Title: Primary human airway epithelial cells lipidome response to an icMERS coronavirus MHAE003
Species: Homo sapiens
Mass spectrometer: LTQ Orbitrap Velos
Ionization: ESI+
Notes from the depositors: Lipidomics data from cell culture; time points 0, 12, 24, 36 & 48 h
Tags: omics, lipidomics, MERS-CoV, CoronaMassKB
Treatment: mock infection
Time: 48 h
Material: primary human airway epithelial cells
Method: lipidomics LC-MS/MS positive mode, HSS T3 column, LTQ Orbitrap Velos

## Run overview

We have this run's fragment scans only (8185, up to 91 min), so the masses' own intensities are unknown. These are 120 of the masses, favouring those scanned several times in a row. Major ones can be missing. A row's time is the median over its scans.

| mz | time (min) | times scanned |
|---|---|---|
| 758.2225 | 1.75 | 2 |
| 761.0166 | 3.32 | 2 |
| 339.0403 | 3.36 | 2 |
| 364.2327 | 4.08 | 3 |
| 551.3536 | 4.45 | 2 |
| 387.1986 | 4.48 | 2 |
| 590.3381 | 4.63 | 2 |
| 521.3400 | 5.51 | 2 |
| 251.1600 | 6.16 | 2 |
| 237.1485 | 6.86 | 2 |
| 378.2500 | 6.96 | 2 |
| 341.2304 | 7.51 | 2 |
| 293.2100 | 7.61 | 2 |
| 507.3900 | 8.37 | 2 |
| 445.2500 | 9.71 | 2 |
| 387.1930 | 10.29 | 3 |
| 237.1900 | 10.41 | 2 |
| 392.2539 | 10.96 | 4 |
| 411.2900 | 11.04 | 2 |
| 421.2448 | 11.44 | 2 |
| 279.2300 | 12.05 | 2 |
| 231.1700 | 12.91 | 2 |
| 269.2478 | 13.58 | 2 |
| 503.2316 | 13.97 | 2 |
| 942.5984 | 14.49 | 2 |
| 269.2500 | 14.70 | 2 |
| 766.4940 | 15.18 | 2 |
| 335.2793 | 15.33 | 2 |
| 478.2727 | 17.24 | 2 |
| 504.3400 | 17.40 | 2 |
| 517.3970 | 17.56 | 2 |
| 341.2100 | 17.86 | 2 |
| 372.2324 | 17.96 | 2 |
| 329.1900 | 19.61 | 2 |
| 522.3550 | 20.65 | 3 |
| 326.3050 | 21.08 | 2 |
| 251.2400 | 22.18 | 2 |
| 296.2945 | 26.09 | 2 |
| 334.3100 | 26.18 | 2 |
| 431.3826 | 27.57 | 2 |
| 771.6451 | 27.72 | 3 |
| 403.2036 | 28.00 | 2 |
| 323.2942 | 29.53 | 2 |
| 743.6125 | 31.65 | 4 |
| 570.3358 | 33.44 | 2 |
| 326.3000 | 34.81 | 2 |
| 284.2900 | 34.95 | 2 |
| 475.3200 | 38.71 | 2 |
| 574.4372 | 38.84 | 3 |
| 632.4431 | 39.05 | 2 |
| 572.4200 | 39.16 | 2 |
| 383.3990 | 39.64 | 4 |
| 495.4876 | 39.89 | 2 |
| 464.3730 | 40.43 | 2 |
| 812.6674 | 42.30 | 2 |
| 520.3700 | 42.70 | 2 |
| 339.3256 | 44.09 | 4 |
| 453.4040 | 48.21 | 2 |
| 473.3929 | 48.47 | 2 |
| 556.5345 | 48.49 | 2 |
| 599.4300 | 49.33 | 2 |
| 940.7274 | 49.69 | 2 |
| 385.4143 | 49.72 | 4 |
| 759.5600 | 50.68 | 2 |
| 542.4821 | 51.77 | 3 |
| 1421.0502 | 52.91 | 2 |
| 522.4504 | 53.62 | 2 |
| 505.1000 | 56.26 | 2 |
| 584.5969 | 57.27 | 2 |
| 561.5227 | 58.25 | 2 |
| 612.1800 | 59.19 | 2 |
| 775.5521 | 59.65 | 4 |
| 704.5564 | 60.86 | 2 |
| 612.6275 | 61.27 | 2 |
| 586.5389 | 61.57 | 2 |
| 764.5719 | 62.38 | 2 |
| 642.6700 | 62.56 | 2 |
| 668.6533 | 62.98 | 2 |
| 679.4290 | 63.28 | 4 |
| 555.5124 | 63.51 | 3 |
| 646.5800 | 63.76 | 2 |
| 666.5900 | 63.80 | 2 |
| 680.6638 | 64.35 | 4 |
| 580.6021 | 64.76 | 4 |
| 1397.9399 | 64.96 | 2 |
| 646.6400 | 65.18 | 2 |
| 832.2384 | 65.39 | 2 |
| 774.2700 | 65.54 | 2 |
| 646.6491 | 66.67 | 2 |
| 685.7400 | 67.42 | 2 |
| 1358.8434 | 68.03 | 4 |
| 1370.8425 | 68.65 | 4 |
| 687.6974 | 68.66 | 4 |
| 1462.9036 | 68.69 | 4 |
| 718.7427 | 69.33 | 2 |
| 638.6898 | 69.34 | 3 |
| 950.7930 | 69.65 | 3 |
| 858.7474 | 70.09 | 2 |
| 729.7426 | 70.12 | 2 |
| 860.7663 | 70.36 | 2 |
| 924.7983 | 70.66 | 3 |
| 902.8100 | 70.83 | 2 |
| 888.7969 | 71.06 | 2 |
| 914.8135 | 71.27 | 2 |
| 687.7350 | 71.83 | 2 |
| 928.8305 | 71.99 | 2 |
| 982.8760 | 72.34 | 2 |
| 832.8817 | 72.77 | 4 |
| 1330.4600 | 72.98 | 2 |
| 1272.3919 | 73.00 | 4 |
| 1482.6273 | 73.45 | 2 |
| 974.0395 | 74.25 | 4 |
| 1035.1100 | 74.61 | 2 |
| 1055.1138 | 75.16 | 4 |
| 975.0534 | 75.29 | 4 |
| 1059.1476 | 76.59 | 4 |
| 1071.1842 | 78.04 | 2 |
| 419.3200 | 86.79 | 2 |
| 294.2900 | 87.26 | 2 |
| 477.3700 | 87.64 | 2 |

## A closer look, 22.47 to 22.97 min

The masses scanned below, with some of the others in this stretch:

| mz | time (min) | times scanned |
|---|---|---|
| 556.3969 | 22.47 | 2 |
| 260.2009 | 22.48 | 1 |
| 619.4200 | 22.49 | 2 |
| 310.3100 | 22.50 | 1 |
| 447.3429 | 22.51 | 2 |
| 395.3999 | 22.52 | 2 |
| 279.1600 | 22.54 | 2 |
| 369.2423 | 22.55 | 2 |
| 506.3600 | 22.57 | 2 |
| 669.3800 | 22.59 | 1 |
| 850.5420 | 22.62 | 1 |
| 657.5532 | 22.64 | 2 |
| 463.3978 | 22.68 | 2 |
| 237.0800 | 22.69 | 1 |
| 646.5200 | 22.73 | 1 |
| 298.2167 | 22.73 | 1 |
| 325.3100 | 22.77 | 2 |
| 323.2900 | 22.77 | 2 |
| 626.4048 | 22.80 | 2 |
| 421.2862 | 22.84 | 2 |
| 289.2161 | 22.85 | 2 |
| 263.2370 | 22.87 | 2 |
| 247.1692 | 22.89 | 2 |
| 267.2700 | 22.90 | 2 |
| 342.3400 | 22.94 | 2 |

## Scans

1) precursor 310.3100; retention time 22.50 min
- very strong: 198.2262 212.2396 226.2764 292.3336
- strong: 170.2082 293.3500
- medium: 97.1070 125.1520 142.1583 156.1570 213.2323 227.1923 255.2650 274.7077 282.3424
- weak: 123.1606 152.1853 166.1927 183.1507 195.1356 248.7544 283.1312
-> Ion formula probably C20H40NO+. A better scan would help confirm this. Some main peaks are unassigned, so the spectrum may be mixed.

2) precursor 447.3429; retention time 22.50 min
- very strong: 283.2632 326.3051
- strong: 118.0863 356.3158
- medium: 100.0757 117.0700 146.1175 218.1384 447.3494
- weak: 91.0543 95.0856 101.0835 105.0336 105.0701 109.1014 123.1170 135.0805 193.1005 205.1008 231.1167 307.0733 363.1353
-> Fragments with one fitting formula: 118.0863 C5H12NO2+, 117.0700 C9H9+. Tentative formulas, best first: C23H47N2O6+, score 0.26. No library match.

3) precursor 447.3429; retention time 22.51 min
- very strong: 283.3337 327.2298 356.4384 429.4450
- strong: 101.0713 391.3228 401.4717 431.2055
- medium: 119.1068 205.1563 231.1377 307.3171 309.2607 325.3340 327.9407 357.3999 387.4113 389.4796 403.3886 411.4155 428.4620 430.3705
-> Fragments with one fitting formula: 119.1068 C6H15O2+, 101.0713 C4H9N2O+. No formula scored well. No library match.

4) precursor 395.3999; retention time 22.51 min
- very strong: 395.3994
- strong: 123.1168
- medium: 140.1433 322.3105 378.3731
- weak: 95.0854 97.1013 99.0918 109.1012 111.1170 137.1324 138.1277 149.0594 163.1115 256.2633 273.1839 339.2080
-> Losses from the precursor: NH3 to 378.3731. Tentatively N-(2,2,6,6-tetramethylpiperidin-4-yl)hexadecanamide, CCCCCCCCCCCCCCCC(=O)NC1CC(C)(C)NC(C)(C)C1 or a related isomer (C25H50N2O, [M+H]+). (p = 0.65)

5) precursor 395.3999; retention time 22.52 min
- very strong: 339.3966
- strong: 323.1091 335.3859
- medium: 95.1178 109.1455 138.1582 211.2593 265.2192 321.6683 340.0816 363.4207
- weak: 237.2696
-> The ion is C25H51N2O+. A better scan would help confirm this. Some main peaks are unassigned, so the spectrum may be mixed.

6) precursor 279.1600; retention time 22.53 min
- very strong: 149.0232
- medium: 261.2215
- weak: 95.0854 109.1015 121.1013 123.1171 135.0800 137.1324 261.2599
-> Tentatively Dibutyl phthalate, CCCCOC(=O)c1ccccc1C(=O)OCCCC or a related isomer (C16H22O4, [M+H]+). (p = 0.50)

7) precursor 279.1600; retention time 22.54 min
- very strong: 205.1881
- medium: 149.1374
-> The ion is C16H23O4+. A better scan would help confirm this. Some main peaks are unassigned, so the spectrum may be mixed.

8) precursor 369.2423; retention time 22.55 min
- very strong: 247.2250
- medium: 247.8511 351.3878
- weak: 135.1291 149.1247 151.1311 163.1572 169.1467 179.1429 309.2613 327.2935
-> The ion is C24H33O3+. A better scan would help confirm this.

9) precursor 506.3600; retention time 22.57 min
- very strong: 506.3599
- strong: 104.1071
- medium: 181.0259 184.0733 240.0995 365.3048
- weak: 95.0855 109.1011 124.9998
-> Assigned ions: 365.3048 C23H41O3+, 240.0995 C8H19NO5P+, 104.1071 C5H14NO+. C26H53NO6P+; most likely C26H52NO6P as [M+H]+. No structure assigned. (p = 0.98)

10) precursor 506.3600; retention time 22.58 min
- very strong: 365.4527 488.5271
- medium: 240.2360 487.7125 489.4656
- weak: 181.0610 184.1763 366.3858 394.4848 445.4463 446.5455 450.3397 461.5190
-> Ion formula probably C26H53NO6P+. A better scan would help confirm this. Some main peaks are unassigned, so the spectrum may be mixed.

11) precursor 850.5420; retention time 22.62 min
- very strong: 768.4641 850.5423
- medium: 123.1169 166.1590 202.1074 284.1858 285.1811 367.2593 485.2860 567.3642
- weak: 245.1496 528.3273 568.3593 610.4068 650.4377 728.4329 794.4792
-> Fragments with one fitting formula: 166.1590 C11H20N+, 123.1169 C9H15+. No formula scored well. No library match.

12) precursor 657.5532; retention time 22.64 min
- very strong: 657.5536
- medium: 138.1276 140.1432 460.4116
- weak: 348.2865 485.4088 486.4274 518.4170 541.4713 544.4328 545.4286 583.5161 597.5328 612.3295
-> Likely inorganic or metal-containing ion. A better scan would help confirm this. (p = 0.70)

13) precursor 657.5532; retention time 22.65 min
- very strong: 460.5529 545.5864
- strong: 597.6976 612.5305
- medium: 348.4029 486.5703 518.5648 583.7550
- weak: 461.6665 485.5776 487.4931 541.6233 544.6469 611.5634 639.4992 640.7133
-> Likely inorganic or metal-containing ion. A better scan would help confirm this. (p = 0.69)

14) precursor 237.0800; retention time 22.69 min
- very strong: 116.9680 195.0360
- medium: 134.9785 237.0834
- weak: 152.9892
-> Likely inorganic or metal-containing ion. (p = 0.93)

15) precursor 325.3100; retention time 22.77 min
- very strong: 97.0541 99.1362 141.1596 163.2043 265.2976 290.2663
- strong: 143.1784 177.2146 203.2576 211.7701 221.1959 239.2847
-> The ion is C21H41O2+. A better scan would help confirm this. Some main peaks are unassigned, so the spectrum may be mixed.

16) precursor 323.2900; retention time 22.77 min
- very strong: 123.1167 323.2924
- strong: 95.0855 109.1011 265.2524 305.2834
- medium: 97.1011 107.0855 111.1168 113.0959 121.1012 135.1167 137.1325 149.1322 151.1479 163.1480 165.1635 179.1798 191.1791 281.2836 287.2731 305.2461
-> Fragments with one fitting formula: 123.1167 C9H15+, 111.1168 C8H15+, 109.1011 C8H13+, 97.1011 C7H13+, 95.0855 C7H11+. No formula scored well. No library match.

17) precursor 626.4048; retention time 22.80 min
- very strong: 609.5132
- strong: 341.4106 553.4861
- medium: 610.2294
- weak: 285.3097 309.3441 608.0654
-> The ion is C37H56NO7+. A better scan would help confirm this. Some main peaks are unassigned, so the spectrum may be mixed.

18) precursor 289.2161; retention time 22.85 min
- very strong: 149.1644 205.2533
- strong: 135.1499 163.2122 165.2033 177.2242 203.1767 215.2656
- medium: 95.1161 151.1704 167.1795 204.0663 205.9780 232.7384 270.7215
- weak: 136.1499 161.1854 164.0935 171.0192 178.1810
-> The ion is C19H29O2+. A better scan would help confirm this. Some main peaks are unassigned, so the spectrum may be mixed.

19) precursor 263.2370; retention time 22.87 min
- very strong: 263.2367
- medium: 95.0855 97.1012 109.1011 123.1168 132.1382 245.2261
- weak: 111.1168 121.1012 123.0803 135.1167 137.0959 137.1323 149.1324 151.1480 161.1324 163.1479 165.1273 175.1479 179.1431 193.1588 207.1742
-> Losses from the precursor: H2O to 245.2261, C4H8 to 207.1742. C18H31O+; most likely C18H30O as [M+H]+. No structure assigned. (p = 0.71)

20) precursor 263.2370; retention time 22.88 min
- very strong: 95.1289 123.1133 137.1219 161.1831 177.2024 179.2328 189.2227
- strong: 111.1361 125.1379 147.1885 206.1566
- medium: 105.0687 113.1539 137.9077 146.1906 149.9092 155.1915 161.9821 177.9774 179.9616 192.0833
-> Ion formula probably C18H31O+. A better scan would help confirm this. Some main peaks are unassigned, so the spectrum may be mixed.

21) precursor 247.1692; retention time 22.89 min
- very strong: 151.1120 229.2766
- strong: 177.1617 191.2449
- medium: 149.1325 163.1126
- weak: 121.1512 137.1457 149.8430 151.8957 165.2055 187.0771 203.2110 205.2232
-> The ion is C16H23O2+. A better scan would help confirm this. Some main peaks are unassigned, so the spectrum may be mixed.

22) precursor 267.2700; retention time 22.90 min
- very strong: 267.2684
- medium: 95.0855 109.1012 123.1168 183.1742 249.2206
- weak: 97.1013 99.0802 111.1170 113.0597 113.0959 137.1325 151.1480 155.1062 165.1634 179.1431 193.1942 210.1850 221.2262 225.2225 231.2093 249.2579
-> C18H35O+; most likely C18H34O as [M+H]+. No structure assigned. (p = 0.73)

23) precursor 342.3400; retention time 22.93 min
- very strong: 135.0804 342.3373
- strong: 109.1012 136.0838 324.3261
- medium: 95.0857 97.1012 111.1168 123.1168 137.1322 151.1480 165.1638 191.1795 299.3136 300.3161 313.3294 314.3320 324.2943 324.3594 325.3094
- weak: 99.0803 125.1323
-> Fragments with one fitting formula: 123.1168 C9H15+, 111.1168 C8H15+, 109.1012 C8H13+, 97.1012 C7H13+, 95.0857 C7H11+. No formula scored well. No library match.

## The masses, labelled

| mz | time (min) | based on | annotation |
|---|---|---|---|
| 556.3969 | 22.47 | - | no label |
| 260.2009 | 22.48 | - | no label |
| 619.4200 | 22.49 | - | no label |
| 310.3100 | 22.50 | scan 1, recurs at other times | tentatively C20H40NO+ (the spectrum may be mixed) (perhaps background, or a peak's tail) |
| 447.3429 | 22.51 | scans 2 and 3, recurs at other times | no label (perhaps background, or a peak's tail) |
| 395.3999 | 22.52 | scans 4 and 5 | tentatively N-(2,2,6,6-tetramethylpiperidin-4-yl)hexadecanamide or an isomer, C25H50N2O [M+H]+, usually a lab contaminant |
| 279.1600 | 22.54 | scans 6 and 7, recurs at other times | tentatively Dibutyl phthalate or an isomer, C16H22O4 [M+H]+, usually a lab contaminant (perhaps background, or a peak's tail) |
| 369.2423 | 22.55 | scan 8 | probably C24H33O3+ |
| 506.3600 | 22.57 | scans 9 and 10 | probably C26H52NO6P [M+H]+ |
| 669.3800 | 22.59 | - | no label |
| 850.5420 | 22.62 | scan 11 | no label |
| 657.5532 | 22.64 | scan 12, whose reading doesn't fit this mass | no label |
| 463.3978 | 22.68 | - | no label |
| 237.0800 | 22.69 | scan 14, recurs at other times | probably an inorganic or metal-containing ion (perhaps background, or a peak's tail) |
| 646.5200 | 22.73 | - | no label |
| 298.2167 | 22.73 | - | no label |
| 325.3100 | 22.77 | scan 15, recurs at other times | probably C21H41O2+ (the spectrum may be mixed) (perhaps background, or a peak's tail) |
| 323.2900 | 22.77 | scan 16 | no label |
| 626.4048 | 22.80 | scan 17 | probably C37H56NO7+ (the spectrum may be mixed) |
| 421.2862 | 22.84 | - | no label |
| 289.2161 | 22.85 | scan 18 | probably C19H29O2+ (the spectrum may be mixed) |
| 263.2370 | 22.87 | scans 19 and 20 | probably C18H30O [M+H]+ |
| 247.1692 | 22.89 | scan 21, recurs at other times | probably C16H23O2+ (the spectrum may be mixed) (perhaps background, or a peak's tail) |
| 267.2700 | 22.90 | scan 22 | probably C18H34O [M+H]+ |
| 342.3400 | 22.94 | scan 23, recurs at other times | no label (perhaps background, or a peak's tail) |